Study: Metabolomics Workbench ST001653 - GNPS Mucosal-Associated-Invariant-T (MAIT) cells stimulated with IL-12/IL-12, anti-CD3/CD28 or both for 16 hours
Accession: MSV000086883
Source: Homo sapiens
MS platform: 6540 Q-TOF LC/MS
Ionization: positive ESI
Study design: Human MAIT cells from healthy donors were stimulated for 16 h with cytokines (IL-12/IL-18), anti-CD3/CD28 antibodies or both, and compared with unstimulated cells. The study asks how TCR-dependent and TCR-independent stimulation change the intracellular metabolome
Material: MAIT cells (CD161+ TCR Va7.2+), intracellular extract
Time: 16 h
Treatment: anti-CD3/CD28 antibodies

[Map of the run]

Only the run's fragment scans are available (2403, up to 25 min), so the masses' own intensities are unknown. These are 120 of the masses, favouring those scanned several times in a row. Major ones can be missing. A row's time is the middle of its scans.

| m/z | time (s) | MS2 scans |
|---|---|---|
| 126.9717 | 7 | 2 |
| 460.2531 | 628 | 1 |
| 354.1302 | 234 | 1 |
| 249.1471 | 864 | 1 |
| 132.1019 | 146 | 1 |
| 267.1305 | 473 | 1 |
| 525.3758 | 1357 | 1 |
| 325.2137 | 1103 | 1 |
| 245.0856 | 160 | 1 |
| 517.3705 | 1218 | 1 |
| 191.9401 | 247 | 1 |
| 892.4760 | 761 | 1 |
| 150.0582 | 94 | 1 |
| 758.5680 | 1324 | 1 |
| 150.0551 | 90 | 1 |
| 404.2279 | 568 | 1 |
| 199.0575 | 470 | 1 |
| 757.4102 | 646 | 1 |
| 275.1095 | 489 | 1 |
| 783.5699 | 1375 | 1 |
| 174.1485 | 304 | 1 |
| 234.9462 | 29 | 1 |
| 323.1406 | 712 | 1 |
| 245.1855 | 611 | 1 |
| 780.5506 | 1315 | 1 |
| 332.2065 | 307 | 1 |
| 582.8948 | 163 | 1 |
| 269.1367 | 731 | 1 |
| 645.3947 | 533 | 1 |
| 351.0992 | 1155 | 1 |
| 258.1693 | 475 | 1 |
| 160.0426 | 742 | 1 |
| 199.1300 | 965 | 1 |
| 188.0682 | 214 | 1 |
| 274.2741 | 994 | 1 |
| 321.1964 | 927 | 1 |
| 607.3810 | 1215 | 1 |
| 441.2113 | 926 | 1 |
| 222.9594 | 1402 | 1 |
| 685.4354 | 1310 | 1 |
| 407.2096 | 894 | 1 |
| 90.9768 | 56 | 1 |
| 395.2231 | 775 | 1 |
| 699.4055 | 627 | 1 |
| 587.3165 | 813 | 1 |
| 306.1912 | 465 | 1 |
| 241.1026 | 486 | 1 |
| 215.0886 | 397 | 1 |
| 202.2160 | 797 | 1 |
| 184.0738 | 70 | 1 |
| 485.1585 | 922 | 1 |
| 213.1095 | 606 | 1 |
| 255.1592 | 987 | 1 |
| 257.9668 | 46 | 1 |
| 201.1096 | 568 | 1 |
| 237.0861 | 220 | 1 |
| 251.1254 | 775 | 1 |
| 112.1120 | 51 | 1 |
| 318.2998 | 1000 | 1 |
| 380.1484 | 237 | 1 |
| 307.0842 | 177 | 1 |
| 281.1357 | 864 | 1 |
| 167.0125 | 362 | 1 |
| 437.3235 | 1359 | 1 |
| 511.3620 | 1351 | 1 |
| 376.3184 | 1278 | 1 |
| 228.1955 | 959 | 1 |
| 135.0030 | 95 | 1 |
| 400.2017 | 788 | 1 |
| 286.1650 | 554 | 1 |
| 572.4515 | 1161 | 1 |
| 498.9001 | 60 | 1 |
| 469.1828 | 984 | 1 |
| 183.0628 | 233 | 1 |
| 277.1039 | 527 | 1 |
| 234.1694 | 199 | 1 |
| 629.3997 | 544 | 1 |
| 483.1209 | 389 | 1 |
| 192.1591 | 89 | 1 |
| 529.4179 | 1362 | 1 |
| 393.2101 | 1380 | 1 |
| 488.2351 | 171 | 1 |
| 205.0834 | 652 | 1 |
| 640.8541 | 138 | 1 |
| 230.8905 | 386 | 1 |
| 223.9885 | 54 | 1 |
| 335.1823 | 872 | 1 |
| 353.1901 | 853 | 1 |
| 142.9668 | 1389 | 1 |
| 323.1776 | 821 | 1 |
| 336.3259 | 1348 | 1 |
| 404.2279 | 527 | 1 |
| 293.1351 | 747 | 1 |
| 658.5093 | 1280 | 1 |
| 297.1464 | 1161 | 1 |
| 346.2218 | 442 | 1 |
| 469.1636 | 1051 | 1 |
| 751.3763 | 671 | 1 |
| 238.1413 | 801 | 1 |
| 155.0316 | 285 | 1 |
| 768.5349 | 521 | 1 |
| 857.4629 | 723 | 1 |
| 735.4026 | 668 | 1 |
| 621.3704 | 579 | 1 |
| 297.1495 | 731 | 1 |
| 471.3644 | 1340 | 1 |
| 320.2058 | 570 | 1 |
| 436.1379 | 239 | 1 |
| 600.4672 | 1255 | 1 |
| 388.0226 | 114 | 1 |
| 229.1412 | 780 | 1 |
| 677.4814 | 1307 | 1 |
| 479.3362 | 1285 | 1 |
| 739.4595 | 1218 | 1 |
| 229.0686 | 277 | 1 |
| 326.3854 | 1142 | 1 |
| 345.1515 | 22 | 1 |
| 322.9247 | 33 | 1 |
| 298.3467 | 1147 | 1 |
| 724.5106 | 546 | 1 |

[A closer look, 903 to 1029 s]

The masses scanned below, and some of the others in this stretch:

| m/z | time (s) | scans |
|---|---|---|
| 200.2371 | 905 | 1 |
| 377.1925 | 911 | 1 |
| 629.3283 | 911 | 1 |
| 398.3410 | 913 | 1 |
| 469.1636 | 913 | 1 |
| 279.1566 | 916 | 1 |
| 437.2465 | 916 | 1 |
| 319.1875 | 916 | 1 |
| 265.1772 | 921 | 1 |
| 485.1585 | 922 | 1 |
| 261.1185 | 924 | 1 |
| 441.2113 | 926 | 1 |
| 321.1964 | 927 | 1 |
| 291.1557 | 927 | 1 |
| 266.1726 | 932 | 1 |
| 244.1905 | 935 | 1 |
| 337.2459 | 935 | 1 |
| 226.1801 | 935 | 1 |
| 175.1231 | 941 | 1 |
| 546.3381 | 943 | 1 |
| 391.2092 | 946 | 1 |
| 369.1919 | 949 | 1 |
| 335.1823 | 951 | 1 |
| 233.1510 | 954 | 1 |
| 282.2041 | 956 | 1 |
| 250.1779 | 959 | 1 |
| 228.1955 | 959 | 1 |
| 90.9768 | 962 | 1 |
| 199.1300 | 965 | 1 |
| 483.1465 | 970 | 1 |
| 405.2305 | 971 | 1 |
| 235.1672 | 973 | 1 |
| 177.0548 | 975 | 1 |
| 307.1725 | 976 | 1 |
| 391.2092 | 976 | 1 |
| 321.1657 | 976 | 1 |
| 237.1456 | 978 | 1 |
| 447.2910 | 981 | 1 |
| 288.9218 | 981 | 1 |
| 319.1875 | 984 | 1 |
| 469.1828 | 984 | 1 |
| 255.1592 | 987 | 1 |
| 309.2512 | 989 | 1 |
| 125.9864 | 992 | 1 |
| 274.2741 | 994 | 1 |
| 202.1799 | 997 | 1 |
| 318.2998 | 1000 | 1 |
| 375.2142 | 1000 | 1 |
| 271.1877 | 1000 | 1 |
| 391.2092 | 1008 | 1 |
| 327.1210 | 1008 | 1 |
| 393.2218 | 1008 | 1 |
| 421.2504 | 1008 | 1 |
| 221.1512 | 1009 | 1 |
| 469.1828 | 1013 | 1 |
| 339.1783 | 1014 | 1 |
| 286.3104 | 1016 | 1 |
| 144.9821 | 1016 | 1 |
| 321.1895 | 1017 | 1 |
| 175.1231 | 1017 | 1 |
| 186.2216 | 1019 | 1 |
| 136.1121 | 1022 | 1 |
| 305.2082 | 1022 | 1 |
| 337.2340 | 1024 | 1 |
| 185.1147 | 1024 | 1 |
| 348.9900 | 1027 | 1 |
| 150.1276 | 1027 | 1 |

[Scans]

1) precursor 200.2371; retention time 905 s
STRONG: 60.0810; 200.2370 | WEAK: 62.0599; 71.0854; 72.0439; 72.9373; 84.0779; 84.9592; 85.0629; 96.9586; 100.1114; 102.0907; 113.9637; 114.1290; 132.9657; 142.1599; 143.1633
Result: Ion formula C13H30N+; adduct and structure open. Estimated probability 1.00.
Ranked candidates for C13H30N [M]+:
decyltrimethylammonium ion, CCCCCCCCCC[N+](C)(C)C: 32%
other: 68%
Peak formulas, by exact mass:
60.0810 = C3H10N+
71.0854 = C5H11+
100.1114 = C6H14N+
142.1599 = C9H20N+ loss of C4H10
200.2370 = C13H30N+ precursor

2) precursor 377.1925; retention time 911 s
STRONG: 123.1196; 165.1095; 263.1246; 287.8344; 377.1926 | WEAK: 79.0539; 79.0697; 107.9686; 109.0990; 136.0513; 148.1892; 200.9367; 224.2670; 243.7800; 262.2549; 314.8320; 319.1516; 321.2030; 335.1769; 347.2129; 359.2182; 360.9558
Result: Small ions: 79.0539 C6H7+. No confident formula. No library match.

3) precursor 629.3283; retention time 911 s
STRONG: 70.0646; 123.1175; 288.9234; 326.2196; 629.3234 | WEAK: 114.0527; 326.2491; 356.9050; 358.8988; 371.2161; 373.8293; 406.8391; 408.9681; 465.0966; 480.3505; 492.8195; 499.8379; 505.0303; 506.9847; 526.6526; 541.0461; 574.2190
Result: Small ions: 123.1175 C9H15+, 70.0646 C4H8N+. Often a marker: 70.0646 (proline immonium); isomers are possible. No confident formula. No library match.

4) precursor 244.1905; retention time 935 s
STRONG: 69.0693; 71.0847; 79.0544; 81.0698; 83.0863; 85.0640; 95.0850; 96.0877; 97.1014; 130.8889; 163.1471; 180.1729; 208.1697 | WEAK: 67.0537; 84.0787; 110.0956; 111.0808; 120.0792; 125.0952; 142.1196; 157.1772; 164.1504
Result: Ion formula C13H26NO3+; adduct and structure open. Estimated probability 0.99.
Peak formulas, by exact mass:
67.0537 = C5H7+
69.0693 = C5H9+
71.0847 = C5H11+
79.0544 = C6H7+
81.0698 = C6H9+
83.0863 = C6H11+
85.0640 = C5H9O+
95.0850 = C7H11+
97.1014 = C7H13+
110.0956 = C7H12N+
111.0808 = C7H11O+
125.0952 = C8H13O+
208.1697 = C13H22NO+ loss of 2 H2O

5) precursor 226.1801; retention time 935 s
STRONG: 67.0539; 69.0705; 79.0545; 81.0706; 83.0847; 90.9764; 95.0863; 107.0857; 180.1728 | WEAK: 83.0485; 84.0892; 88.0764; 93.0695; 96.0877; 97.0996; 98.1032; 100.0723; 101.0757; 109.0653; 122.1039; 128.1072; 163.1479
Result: Ion formula C13H24NO2+; adduct and structure open. Estimated probability 0.98.
Peak formulas, by exact mass:
67.0539 = C5H7+
69.0705 = C5H9+
79.0545 = C6H7+
81.0706 = C6H9+
83.0485 = C5H7O+
83.0847 = C6H11+
88.0764 = C4H10NO+
93.0695 = C7H9+
95.0863 = C7H11+
107.0857 = C8H11+
109.0653 = C7H9O+
128.1072 = C7H14NO+ loss of C6H10O
163.1479 = C12H19+ loss of CH5NO2

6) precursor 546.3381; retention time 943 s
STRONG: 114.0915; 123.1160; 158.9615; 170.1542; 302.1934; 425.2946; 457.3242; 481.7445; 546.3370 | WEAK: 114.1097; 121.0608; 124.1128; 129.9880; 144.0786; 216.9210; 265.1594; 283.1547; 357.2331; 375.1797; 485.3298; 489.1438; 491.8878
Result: Small ions: 170.1542 C10H20NO+, 124.1128 C8H14N+, 123.1160 C9H15+, 114.0915 C6H12NO+. No confident formula. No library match.

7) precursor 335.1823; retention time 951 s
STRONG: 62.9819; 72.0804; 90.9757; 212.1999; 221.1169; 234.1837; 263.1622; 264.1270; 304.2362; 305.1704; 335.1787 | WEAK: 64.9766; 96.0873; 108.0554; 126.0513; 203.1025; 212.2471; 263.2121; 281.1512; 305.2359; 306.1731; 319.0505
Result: Precursor loses 3 H2O to 281.1512. Small ions: 108.0554 C5H6N3+, 72.0804 C4H10N+. No confident formula. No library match.

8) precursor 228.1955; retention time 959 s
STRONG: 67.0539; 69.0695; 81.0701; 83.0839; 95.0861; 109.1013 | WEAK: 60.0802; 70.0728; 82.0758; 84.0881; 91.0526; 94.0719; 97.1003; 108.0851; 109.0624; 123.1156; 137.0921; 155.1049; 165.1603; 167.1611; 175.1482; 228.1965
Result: Ion formula C13H26NO2+; adduct and structure open. Estimated probability 1.00.
Peak formulas, by exact mass:
60.0802 = C3H10N+
67.0539 = C5H7+
69.0695 = C5H9+
81.0701 = C6H9+
95.0861 = C7H11+
97.1003 = C7H13+
109.1013 = C8H13+
175.1482 = C13H19+ loss of 2 H2O + NH3
228.1965 = C13H26NO2+ precursor

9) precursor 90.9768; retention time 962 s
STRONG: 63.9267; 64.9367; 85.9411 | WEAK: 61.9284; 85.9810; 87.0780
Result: Reads as salt cluster ion. Estimated probability 0.65.

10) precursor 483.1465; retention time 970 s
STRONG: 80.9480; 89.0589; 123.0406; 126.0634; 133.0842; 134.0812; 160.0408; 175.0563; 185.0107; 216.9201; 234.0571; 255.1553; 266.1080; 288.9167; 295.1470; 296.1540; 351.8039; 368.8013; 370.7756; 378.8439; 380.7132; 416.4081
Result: Small ions: 134.0812 C5H12NO3+, 89.0589 C4H9O2+. Often a marker: 89.0589 (polyethylene glycol unit); isomers are possible. No confident formula. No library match.

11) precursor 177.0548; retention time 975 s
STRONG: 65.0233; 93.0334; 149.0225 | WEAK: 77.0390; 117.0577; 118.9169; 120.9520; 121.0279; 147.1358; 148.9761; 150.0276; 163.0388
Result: Best ion formula, uncertain: C10H9O3+. Estimated probability 0.77.
Peak formulas, by exact mass:
77.0390 = C6H5+
93.0334 = C6H5O+ loss of C4H4O2
121.0279 = C7H5O2+ loss of C3H4O
149.0225 = C8H5O3+ loss of C2H4
163.0388 = C9H7O3+ loss of CH2

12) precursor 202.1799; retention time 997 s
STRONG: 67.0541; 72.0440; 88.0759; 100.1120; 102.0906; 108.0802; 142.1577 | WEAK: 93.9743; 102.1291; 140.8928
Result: Ion formula C11H24NO2+; adduct and structure open. Estimated probability 0.94.
Peak formulas, by exact mass:
67.0541 = C5H7+
72.0440 = C3H6NO+
88.0759 = C4H10NO+
100.1120 = C6H14N+
102.0906 = C5H12NO+
108.0802 = C7H10N+

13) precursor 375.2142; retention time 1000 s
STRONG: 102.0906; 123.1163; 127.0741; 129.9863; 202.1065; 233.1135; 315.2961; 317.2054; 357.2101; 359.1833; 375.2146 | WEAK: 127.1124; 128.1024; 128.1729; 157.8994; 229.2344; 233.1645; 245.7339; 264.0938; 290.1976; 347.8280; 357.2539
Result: Small ions: 127.1124 C8H15O+, 123.1163 C9H15+. No confident formula. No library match.

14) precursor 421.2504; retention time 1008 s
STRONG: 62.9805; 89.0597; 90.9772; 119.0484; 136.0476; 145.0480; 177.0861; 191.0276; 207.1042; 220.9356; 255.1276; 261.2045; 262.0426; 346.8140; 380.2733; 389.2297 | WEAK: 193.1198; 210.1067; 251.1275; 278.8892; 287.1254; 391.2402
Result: Precursor loses CH2O to 391.2402. Small ions: 89.0597 C4H9O2+. Often a marker: 89.0597 (polyethylene glycol unit); isomers are possible. No confident formula. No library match.

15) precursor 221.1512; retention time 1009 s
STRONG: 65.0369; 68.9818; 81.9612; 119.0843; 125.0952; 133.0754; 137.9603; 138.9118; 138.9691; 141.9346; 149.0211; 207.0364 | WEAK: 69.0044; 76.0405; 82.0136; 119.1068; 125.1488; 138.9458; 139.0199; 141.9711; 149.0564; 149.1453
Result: Small ions: 119.1068 C6H15O2+. No confident formula. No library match.

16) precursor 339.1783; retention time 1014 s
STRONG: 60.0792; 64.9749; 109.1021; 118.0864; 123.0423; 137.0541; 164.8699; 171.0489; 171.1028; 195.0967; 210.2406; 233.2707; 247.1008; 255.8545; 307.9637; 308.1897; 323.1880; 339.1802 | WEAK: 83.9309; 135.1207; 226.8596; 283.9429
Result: Small ions: 118.0864 C5H12NO2+, 109.1021 C8H13+. No confident formula. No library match.

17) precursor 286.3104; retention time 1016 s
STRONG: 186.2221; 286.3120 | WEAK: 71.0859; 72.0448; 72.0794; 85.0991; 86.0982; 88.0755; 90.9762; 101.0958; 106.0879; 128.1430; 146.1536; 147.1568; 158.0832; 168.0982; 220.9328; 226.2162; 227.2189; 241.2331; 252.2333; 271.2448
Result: Ion formula C18H40NO+; adduct and structure open.

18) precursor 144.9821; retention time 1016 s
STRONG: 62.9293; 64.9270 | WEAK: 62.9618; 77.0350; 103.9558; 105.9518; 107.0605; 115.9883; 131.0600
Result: Reads as inorganic or metal-containing ion. Estimated probability 0.80.

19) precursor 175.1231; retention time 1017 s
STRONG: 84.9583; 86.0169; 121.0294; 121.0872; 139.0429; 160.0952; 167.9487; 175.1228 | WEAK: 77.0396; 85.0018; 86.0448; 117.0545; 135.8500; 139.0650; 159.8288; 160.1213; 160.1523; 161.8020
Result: Best ion formula, uncertain: C11H15N2+. This scan alone may not settle the call. Much of the strong signal is not assigned to this ion.

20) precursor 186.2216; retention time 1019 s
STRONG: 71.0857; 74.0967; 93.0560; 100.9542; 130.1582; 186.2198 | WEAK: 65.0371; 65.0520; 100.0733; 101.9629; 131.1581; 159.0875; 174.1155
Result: Precursor loses C4H8 to 130.1582. Small ions: 130.1582 C8H20N+, 74.0967 C4H12N+, 71.0857 C5H11+. No confident formula. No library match.

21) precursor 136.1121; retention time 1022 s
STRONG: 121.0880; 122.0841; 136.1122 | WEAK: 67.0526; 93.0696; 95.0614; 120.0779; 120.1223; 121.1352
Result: Ion formula C9H14N+; adduct and structure open. This scan alone may not settle the call.

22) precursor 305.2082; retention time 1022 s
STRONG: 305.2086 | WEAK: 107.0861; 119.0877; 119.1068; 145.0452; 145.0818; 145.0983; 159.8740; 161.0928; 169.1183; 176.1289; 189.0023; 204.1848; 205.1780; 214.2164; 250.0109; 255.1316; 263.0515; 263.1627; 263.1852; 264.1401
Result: Precursor loses C3H6 to 263.1627. Small ions: 107.0861 C8H11+. No confident formula. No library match.

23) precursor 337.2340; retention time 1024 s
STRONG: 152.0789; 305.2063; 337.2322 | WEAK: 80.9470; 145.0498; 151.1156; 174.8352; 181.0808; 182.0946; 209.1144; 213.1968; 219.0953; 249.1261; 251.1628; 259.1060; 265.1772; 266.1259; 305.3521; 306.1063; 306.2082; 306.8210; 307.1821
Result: Best ion formula, uncertain: C18H34NaO4+. This scan alone may not settle the call.

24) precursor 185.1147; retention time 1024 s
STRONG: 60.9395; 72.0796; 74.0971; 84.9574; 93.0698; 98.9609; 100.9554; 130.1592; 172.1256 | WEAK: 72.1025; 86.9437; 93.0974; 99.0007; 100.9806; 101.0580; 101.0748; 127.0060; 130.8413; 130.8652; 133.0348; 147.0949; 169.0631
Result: No confident formula. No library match.

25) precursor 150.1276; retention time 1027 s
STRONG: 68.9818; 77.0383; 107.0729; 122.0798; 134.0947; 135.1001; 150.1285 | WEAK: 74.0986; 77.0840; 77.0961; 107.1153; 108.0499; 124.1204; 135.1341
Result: Ion formula C10H16N+; adduct and structure open. Estimated probability 0.98.
Peak formulas, by exact mass:
77.0383 = C6H5+ loss of C4H11N
107.0729 = C7H9N+•
150.1285 = C10H16N+ precursor

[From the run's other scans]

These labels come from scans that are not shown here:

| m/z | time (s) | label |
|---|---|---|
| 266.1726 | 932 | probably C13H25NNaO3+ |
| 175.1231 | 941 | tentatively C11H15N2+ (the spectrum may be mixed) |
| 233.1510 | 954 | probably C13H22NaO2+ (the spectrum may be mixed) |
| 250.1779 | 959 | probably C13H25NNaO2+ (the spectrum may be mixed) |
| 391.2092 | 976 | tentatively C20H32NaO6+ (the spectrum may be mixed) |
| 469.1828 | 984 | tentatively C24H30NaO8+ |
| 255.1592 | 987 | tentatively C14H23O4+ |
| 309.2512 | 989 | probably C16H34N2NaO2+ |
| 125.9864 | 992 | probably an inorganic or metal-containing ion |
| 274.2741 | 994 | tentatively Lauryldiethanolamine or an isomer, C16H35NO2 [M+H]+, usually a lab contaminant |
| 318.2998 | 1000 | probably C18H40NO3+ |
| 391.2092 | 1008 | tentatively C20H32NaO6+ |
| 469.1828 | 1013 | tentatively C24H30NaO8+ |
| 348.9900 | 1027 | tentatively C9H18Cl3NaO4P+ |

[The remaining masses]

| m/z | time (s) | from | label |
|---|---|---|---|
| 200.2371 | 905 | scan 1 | C13H30N+ |
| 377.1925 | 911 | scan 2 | no label |
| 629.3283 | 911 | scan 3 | no label |
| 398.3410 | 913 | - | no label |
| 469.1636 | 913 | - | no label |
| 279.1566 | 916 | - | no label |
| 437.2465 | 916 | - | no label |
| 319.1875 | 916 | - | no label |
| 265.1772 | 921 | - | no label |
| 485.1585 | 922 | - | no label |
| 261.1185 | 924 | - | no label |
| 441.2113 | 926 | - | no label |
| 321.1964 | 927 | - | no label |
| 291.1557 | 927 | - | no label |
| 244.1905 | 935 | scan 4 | C13H26NO3+ |
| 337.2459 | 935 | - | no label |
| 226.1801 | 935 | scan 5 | C13H24NO2+ |
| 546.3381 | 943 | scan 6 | no label |
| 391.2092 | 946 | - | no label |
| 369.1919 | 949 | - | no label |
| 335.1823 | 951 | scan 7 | no label |
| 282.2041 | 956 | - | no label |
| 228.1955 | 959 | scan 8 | C13H26NO2+ |
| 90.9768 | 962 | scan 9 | probably a salt cluster ion |
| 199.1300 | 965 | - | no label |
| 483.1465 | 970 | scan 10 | no label |
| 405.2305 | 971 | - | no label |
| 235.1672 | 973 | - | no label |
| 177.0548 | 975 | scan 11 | tentatively C10H9O3+ |
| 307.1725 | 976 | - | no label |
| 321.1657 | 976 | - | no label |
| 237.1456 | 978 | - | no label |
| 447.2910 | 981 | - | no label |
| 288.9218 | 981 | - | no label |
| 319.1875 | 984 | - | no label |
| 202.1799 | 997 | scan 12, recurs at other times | C11H24NO2+ (perhaps background, or a peak's tail) |
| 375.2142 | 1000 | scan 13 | no label |
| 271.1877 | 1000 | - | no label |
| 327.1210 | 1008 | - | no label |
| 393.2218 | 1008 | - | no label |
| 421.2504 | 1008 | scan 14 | no label |
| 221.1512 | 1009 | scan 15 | no label |
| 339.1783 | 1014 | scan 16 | no label |
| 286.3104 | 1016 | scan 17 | probably C18H40NO+ |
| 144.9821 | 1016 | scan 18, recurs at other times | probably an inorganic or metal-containing ion (perhaps background, or a peak's tail) |
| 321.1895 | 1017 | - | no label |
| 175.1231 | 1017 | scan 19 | tentatively C11H15N2+ (the spectrum may be mixed) |
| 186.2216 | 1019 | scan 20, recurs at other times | no label (perhaps background, or a peak's tail) |
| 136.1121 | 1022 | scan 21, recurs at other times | probably C9H14N+ (perhaps background, or a peak's tail) |
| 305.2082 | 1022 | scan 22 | no label |
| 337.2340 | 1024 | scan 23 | tentatively C18H34NaO4+ |
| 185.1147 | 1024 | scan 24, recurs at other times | no label (perhaps background, or a peak's tail) |
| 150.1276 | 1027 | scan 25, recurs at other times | C10H16N+ (perhaps background, or a peak's tail) |